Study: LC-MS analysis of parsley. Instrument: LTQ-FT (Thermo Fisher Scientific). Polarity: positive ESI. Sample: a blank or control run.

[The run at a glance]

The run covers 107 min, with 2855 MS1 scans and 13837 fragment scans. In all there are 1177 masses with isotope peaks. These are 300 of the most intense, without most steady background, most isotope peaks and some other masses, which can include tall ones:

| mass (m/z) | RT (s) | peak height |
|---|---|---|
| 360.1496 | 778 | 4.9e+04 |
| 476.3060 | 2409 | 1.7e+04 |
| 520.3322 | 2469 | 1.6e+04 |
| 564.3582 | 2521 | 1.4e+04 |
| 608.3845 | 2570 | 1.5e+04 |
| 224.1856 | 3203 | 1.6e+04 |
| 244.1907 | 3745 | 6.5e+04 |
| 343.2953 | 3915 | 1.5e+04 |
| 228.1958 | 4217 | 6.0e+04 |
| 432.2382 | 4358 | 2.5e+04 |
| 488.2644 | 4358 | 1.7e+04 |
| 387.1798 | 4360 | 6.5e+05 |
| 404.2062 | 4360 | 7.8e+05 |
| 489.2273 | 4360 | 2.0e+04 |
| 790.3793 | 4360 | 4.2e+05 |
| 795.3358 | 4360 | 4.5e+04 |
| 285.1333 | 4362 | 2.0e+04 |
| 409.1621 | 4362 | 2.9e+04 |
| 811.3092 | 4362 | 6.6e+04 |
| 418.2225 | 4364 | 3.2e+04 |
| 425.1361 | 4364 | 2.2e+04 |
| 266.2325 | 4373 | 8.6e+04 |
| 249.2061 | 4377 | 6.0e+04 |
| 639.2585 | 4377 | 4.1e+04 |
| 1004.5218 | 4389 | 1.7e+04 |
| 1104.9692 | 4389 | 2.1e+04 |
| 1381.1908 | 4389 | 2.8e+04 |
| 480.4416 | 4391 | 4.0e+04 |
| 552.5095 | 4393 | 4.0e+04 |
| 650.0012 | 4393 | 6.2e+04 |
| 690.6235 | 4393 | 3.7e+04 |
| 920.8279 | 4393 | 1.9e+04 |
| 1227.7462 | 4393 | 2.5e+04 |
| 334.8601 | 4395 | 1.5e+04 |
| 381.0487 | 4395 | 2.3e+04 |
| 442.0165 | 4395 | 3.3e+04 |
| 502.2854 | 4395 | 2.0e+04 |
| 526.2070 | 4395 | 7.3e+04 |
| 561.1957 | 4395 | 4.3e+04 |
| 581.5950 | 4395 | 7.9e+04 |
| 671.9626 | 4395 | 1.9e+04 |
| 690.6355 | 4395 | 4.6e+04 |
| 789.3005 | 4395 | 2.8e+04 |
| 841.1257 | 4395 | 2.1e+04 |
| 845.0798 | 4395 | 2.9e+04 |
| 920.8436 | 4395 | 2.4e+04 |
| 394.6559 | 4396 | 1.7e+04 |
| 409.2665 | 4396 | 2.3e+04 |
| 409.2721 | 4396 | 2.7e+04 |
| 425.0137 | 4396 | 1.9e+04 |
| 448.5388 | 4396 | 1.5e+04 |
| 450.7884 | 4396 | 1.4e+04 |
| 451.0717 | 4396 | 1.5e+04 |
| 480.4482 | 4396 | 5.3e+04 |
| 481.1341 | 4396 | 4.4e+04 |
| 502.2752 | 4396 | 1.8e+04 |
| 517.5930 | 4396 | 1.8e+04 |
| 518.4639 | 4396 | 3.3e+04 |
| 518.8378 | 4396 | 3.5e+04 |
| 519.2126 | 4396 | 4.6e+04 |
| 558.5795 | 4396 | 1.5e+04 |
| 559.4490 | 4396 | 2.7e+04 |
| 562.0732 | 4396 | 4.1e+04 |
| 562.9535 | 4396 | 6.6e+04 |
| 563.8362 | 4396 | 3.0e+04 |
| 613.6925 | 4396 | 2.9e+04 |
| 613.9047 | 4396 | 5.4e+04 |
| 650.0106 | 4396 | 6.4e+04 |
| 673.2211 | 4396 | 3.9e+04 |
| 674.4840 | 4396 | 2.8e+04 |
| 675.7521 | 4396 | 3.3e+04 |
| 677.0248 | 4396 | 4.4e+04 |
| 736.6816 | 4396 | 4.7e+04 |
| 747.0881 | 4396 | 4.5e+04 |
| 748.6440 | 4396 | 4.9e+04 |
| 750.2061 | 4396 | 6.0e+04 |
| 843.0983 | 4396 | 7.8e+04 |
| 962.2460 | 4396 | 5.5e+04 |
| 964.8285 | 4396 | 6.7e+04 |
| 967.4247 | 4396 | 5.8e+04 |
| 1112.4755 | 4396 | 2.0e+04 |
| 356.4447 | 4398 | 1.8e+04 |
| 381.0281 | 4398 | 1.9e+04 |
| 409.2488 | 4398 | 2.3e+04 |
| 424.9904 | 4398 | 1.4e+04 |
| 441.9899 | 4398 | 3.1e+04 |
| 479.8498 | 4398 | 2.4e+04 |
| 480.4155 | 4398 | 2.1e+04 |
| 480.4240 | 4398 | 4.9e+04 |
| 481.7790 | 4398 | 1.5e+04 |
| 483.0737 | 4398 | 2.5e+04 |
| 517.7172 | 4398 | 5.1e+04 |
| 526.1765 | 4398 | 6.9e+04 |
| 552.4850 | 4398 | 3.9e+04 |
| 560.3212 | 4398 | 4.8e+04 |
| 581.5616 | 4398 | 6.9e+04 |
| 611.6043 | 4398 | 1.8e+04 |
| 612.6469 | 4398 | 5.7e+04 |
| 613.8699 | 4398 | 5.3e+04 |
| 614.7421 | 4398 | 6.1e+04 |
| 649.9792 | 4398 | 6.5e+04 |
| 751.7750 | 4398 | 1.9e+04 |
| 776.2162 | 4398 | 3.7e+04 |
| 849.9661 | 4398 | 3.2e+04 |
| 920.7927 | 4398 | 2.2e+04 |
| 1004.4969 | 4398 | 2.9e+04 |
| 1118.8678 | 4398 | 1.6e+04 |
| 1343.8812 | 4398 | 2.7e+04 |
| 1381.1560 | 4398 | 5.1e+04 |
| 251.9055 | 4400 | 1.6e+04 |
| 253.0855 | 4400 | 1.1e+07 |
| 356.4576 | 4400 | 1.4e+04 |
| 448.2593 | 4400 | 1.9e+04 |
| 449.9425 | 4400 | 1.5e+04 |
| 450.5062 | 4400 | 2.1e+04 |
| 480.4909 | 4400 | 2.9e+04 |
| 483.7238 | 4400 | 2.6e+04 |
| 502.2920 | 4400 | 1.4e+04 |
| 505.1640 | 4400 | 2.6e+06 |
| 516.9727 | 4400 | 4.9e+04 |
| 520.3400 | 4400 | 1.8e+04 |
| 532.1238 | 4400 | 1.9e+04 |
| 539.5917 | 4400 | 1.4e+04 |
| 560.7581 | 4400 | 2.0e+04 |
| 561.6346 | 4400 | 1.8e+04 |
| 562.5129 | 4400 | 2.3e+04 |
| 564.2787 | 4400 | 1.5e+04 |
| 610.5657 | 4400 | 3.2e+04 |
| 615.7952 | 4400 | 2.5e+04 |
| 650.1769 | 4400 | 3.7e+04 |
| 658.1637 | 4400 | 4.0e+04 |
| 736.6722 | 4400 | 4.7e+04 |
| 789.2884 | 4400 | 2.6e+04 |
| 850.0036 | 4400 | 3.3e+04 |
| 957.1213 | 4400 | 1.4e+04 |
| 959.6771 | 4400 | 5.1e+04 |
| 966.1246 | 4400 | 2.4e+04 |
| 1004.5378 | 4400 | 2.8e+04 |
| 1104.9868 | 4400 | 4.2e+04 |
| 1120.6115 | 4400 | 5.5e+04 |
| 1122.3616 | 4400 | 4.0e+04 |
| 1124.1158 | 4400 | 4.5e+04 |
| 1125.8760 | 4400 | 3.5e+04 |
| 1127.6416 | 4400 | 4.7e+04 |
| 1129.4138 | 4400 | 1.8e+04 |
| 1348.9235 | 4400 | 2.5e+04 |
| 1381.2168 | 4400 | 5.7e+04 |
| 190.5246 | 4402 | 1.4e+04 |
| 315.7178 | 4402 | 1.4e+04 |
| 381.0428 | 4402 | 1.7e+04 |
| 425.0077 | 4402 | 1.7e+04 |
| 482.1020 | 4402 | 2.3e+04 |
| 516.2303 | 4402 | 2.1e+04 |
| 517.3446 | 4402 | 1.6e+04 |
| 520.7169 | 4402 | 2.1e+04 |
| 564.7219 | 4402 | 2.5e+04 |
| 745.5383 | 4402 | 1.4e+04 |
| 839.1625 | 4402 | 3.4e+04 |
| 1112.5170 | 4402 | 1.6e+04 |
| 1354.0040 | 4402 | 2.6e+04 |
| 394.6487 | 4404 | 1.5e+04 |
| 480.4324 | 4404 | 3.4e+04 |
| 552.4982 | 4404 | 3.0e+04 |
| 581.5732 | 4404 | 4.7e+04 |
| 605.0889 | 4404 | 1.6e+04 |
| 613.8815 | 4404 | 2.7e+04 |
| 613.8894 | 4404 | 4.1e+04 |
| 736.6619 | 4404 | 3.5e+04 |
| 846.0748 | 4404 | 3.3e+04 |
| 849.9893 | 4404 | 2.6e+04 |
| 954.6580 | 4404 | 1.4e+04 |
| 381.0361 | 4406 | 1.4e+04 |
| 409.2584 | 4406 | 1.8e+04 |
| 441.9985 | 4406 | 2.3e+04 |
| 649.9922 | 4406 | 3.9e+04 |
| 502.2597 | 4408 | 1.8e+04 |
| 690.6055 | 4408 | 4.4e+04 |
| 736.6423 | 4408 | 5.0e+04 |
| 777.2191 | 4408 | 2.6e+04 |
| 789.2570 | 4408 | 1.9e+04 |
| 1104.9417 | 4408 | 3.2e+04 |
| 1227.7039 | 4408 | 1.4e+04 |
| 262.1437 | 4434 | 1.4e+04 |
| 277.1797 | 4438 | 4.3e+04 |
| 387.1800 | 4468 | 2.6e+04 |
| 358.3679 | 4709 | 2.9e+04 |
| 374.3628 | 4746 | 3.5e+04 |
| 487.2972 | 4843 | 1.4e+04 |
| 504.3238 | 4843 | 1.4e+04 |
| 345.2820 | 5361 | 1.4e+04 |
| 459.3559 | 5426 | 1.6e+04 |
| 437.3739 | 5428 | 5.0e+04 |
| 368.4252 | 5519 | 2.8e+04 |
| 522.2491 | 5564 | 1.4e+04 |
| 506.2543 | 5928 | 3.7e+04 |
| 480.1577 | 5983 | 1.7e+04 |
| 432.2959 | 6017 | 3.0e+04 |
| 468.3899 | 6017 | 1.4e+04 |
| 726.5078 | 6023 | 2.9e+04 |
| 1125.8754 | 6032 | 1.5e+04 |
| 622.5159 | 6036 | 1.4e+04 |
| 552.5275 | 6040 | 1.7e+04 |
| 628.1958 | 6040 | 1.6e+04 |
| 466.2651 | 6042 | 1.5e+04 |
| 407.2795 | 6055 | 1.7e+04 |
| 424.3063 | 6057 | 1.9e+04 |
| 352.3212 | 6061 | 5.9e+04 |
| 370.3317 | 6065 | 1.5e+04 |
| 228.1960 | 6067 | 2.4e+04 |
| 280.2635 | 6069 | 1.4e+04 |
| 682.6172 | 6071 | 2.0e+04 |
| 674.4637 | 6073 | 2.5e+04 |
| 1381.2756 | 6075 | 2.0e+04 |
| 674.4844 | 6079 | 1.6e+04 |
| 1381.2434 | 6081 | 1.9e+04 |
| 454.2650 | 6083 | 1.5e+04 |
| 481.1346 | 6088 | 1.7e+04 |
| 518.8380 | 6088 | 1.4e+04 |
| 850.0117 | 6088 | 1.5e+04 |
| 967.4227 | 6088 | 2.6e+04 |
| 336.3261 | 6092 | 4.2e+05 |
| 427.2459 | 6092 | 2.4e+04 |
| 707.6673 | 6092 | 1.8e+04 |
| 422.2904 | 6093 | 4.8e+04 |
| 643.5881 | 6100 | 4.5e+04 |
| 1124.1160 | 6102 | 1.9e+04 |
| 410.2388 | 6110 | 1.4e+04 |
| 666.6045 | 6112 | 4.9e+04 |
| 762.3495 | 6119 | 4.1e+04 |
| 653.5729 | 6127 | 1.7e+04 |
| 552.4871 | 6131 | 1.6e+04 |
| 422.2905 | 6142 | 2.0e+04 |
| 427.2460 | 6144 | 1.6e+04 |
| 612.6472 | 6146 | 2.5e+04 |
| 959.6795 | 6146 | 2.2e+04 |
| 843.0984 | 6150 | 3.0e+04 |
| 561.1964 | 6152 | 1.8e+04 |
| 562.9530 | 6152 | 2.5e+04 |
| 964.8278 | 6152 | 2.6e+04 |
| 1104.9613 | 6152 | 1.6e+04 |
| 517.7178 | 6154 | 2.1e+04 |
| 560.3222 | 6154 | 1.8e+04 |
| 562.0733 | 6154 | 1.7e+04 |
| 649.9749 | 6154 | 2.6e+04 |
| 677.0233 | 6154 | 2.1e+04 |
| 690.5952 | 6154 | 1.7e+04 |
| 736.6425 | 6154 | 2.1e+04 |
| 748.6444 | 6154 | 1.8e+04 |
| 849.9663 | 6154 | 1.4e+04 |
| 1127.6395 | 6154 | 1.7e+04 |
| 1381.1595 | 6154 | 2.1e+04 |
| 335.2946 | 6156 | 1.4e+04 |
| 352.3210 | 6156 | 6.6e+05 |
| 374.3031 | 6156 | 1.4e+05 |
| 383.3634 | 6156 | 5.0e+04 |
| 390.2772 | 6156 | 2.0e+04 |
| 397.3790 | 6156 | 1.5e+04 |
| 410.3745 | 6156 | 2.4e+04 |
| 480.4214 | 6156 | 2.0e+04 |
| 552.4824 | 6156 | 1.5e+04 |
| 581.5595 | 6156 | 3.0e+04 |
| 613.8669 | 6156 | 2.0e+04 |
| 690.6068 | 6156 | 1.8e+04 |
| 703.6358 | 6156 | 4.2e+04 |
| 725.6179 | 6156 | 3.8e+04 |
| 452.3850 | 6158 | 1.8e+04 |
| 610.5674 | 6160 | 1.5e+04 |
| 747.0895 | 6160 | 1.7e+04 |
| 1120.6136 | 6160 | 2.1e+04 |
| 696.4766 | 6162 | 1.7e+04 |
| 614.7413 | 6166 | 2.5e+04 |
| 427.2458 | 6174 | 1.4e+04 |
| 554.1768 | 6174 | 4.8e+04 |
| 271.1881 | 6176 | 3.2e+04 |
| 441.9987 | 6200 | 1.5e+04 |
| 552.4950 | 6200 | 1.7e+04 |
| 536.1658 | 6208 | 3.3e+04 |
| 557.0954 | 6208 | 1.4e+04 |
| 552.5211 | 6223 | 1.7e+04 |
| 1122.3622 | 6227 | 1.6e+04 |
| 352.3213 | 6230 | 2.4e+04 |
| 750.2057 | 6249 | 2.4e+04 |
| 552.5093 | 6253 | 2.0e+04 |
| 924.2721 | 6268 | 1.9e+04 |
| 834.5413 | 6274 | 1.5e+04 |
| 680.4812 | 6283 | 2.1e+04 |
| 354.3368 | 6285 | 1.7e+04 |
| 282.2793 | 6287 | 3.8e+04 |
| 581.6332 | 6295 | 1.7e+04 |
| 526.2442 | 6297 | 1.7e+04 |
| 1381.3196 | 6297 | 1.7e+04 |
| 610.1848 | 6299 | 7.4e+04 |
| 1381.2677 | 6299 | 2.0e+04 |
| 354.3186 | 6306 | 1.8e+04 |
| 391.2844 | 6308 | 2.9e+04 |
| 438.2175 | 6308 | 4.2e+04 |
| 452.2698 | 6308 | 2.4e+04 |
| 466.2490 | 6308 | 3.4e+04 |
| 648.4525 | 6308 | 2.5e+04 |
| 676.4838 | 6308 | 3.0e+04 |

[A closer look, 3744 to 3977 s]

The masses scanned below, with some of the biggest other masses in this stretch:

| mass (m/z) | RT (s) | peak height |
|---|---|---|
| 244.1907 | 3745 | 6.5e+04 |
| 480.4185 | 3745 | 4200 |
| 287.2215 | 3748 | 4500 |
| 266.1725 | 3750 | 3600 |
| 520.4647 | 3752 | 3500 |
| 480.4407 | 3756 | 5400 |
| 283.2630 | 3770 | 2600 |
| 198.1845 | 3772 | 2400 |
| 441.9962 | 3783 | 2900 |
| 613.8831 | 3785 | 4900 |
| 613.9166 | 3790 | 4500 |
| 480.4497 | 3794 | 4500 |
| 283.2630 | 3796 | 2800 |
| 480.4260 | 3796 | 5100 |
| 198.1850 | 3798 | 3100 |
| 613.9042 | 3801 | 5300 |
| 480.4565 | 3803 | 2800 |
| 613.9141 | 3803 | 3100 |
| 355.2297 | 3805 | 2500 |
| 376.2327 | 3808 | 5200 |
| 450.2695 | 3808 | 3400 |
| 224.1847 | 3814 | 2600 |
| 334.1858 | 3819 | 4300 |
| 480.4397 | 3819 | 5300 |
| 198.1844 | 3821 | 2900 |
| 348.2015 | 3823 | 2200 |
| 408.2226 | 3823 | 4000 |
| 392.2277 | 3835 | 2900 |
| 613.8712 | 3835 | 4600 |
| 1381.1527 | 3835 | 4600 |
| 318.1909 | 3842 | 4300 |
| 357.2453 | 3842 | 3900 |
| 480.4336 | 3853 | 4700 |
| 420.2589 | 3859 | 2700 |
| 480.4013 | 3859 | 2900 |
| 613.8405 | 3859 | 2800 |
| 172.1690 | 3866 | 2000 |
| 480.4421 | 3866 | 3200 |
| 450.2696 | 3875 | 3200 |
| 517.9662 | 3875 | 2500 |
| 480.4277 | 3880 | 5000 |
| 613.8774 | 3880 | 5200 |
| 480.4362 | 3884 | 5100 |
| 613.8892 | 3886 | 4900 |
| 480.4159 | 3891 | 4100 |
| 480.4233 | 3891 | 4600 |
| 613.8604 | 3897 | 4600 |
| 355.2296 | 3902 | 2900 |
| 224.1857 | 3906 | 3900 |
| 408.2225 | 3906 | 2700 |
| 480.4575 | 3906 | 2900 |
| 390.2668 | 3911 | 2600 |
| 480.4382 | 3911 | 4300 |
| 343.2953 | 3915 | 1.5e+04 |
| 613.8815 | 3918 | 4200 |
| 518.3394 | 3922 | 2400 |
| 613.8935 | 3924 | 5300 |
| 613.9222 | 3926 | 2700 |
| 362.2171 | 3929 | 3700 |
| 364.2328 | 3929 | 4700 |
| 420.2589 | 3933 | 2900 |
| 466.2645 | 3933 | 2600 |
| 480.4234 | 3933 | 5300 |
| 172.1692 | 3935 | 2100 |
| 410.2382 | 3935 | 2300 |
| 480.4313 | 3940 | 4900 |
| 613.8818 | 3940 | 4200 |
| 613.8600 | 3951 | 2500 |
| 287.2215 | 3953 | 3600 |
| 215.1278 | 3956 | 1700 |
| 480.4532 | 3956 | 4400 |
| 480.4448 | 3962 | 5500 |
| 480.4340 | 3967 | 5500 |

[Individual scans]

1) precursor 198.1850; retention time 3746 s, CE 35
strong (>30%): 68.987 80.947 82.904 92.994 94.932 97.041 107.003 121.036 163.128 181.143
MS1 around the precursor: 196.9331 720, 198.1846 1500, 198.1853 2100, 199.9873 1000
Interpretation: Ion formula probably C12H24NO+. Much of the strong signal is not assigned to this ion.

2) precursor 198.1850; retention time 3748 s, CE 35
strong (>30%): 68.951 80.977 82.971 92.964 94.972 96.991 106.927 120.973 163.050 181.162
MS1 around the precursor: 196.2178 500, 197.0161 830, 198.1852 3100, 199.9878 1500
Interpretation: Ion formula probably C12H24NO+. Much of the strong signal is not assigned to this ion.

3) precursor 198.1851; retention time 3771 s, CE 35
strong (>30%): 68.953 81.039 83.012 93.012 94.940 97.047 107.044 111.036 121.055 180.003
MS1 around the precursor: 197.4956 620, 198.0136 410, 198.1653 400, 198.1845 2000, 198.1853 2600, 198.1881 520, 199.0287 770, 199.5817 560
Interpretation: Ion formula probably C12H24NO+. Much of the strong signal is not assigned to this ion. The spectrum may be mixed.

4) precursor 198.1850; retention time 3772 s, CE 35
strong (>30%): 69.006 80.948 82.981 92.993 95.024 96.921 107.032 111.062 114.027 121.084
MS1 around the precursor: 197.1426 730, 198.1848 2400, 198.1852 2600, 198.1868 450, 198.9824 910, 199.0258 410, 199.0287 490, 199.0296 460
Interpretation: Ion formula probably C12H24NO+. Much of the strong signal is not assigned to this ion. The spectrum may be mixed.

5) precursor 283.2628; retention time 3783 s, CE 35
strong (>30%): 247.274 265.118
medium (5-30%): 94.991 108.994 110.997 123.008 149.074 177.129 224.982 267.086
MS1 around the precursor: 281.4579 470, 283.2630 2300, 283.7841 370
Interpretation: Ion formula probably C18H35O2+. Much of the strong signal is not assigned to this ion.

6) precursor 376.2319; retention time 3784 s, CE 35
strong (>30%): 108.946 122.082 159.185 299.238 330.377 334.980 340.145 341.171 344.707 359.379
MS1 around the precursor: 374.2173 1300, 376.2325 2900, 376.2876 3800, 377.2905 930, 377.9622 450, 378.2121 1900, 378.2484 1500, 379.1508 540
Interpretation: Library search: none. No formula scored well. The spectrum may be mixed.

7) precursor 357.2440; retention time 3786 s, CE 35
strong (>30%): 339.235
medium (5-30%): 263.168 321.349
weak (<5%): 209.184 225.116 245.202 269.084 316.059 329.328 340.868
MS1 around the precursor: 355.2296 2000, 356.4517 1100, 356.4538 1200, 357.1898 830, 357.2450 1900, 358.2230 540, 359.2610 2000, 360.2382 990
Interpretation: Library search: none. Candidate ion formulas, none certain: C20H37O3S+ 0.09. The spectrum may be mixed.

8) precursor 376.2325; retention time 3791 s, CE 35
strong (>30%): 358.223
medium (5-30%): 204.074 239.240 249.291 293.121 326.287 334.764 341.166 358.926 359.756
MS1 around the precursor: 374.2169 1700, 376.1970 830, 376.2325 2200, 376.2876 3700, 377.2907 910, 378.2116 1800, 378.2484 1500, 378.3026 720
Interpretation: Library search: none. Candidate ion formulas, none certain: C18H34NO7+ 0.30. Precursor loses H2O to 358.223. The spectrum may be mixed.

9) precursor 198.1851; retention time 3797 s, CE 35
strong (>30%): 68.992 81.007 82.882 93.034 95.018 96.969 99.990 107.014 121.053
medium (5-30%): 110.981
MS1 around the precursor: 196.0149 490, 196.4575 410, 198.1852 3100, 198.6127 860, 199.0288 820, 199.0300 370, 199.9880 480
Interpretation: Ion formula probably C12H24NO+. Much of the strong signal is not assigned to this ion.

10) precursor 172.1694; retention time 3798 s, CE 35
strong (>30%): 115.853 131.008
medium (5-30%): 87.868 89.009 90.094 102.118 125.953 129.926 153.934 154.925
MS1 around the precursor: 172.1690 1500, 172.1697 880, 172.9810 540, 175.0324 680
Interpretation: Ion formula probably C10H22NO+. Much of the strong signal is not assigned to this ion.

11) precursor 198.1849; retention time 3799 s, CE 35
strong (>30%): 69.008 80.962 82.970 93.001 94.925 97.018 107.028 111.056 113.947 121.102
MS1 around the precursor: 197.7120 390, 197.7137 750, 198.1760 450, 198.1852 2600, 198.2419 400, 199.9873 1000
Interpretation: Ion formula probably C12H24NO+. Much of the strong signal is not assigned to this ion.

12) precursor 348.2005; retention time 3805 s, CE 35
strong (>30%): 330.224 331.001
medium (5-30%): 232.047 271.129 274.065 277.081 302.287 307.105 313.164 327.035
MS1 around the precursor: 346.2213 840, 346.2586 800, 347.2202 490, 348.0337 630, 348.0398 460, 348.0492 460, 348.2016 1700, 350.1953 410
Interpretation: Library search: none. No formula scored well. Precursor loses H2O + NH3 to 313.164.

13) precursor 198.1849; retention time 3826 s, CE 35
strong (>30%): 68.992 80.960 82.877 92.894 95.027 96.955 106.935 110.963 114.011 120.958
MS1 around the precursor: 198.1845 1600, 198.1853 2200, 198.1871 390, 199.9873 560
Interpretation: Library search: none. No formula scored well.

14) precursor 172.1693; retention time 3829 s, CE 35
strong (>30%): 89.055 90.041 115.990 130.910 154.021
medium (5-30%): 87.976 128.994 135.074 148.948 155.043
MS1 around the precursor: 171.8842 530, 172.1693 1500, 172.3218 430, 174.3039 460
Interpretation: Ion formula probably C10H22NO+. Much of the strong signal is not assigned to this ion.

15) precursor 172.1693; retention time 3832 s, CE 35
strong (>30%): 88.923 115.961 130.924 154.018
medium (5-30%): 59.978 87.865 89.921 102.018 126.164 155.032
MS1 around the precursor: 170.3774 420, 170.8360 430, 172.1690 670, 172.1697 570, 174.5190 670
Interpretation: Ion formula probably C10H22NO+. Much of the strong signal is not assigned to this ion.

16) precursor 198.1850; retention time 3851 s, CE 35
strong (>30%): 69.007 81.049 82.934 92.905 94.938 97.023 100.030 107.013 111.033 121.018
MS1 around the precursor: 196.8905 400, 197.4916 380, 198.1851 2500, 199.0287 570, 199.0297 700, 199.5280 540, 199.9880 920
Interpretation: Ion formula probably C12H24NO+. Much of the strong signal is not assigned to this ion.

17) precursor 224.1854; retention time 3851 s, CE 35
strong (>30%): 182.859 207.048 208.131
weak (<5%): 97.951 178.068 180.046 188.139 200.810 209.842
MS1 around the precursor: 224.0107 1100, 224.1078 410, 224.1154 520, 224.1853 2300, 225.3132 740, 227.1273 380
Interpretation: Likely siloxane background ion. This scan alone may not settle the call. Estimated probability 0.93.

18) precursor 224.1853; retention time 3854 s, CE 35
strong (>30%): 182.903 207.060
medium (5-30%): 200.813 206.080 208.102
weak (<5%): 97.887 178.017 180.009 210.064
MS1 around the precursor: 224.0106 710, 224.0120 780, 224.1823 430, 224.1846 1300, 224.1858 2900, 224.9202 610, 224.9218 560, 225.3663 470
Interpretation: Likely siloxane background ion. This scan alone may not settle the call. Estimated probability 0.93. The spectrum may be mixed.

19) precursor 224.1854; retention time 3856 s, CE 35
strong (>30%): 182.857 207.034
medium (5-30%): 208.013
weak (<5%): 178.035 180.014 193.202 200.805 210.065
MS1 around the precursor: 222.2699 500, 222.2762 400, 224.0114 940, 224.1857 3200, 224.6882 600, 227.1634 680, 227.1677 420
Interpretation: Likely siloxane background ion. Estimated probability 0.95.

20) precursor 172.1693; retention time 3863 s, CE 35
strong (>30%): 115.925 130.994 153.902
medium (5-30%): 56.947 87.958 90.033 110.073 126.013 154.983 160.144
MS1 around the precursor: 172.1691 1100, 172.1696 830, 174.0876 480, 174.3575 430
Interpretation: Ion formula probably C10H22NO+. Much of the strong signal is not assigned to this ion.

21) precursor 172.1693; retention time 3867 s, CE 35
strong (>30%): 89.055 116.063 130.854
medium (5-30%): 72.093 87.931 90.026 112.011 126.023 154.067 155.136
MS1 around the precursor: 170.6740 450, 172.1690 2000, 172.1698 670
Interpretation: Ion formula probably C10H22NO+. Much of the strong signal is not assigned to this ion.

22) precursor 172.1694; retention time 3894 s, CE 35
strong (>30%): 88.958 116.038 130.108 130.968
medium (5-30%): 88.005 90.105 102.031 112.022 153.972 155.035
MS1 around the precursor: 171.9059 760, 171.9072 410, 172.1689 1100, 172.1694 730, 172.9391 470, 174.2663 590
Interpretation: Ion formula probably C10H22NO+. Much of the strong signal is not assigned to this ion. The spectrum may be mixed.

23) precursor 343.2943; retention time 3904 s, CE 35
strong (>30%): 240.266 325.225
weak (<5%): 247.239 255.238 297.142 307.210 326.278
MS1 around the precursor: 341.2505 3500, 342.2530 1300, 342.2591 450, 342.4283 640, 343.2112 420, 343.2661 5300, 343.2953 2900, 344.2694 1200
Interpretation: Ion formula probably C19H39N2O3+. This scan alone may not settle the call. The spectrum may be mixed.

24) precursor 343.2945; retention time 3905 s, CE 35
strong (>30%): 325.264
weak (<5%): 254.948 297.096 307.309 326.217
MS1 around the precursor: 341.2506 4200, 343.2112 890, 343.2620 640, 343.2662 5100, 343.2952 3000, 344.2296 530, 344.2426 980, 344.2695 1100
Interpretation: Ion formula probably C19H39N2O3+. This scan alone may not settle the call. The spectrum may be mixed.

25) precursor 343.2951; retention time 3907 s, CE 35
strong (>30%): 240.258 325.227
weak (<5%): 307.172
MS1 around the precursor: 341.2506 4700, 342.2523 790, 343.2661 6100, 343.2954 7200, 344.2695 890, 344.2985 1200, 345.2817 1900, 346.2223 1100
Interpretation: Ion formula probably C19H39N2O3+. This scan alone may not settle the call.

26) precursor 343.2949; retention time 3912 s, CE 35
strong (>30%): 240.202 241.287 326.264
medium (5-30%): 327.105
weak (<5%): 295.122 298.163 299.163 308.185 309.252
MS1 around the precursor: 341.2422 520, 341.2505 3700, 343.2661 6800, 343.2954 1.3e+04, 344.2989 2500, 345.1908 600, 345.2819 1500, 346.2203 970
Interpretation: Ion formula probably C19H39N2O3+. This scan alone may not settle the call.

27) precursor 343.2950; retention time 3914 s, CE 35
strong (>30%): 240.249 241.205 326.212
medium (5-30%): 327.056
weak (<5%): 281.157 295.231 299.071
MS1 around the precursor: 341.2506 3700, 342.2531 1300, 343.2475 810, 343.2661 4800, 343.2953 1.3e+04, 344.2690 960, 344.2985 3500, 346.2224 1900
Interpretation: Ion formula probably C19H39N2O3+. This scan alone may not settle the call.

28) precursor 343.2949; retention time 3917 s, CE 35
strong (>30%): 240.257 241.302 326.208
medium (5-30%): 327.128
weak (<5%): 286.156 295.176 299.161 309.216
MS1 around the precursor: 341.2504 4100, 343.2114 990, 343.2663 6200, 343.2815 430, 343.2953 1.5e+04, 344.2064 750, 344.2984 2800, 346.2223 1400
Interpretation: Ion formula probably C19H39N2O3+. Much of the strong signal is not assigned to this ion.

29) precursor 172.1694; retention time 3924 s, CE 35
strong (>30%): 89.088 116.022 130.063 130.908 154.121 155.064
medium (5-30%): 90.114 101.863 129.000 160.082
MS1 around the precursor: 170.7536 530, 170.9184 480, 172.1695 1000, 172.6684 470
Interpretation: Ion formula probably C10H22NO+. Much of the strong signal is not assigned to this ion.

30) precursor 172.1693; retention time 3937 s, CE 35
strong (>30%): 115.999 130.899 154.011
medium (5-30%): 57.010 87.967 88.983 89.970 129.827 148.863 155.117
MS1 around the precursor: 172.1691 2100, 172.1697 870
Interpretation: Ion formula probably C10H22NO+. Much of the strong signal is not assigned to this ion.

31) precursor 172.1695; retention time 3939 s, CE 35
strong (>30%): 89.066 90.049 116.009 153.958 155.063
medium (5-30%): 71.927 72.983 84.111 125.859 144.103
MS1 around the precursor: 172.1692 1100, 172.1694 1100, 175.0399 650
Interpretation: Ion formula probably C10H22NO+. Much of the strong signal is not assigned to this ion.

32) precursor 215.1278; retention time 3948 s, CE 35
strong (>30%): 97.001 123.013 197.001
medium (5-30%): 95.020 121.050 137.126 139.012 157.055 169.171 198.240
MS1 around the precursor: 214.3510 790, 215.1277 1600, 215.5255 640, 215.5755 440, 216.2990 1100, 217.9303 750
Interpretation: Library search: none. No formula scored well. The spectrum may be mixed.

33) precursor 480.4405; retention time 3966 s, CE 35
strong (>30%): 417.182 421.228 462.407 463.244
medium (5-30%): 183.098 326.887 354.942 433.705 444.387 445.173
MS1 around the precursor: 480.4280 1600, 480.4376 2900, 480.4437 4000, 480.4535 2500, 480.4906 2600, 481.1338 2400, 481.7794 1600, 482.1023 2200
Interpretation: Ion formula probably C30H58NO3+. Much of the strong signal is not assigned to this ion. The spectrum may be mixed.

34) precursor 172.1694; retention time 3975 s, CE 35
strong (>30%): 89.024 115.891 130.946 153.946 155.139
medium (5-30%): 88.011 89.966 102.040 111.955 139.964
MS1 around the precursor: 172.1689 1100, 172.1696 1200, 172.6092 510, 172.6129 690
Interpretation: Ion formula probably C10H22NO+. Much of the strong signal is not assigned to this ion. The spectrum may be mixed.

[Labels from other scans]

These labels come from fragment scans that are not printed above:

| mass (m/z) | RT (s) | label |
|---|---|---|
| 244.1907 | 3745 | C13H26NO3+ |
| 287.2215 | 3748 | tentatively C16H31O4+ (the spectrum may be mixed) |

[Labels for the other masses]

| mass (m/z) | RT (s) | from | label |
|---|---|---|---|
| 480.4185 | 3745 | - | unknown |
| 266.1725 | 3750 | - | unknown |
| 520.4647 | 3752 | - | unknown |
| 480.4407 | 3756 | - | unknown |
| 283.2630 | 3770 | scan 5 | tentatively C18H35O2+ (the spectrum may be mixed) |
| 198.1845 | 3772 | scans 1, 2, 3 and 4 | tentatively C12H24NO+ (the spectrum may be mixed) |
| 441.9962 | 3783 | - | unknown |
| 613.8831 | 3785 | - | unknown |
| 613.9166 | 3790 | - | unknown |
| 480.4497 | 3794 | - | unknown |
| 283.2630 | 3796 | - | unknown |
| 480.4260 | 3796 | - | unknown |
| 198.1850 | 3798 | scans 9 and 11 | tentatively C12H24NO+ (the spectrum may be mixed) |
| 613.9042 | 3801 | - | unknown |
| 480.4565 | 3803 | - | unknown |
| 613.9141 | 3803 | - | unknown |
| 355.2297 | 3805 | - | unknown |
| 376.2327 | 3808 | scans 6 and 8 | unknown |
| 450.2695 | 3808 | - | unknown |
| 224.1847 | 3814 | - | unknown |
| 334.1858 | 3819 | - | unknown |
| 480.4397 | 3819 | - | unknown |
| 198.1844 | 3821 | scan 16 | tentatively C12H24NO+ (the spectrum may be mixed) |
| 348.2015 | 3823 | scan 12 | unknown |
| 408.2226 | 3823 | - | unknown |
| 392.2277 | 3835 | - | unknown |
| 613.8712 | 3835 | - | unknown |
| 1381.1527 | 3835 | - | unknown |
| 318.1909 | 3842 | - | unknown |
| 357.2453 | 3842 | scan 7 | unknown |
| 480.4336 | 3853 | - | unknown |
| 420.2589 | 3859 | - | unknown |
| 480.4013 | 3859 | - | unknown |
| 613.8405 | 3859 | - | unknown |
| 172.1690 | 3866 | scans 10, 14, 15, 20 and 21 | tentatively C10H22NO+ (the spectrum may be mixed) |
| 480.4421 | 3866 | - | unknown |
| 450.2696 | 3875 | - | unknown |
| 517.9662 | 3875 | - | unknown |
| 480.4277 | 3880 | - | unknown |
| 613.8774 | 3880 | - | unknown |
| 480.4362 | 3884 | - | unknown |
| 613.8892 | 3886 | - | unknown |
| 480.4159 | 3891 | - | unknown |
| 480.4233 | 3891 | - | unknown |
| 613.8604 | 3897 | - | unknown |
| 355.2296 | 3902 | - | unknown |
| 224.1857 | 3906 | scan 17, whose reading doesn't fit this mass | unknown |
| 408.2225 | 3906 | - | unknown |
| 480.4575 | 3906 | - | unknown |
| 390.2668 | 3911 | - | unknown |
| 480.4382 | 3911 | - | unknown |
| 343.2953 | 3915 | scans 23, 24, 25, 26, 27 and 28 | tentatively C19H39N2O3+ (the spectrum may be mixed) |
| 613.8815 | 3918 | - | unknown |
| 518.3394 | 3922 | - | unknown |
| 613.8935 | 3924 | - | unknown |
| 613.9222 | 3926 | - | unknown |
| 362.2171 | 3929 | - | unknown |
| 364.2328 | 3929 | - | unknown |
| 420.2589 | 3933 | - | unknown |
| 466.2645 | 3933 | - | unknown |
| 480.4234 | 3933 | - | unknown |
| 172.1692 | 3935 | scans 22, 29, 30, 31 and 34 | tentatively C10H22NO+ (the spectrum may be mixed) |
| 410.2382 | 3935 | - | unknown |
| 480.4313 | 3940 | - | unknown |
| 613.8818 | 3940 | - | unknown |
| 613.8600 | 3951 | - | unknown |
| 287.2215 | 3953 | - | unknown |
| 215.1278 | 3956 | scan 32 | unknown |
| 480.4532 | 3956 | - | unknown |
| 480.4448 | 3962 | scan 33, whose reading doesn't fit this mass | unknown |
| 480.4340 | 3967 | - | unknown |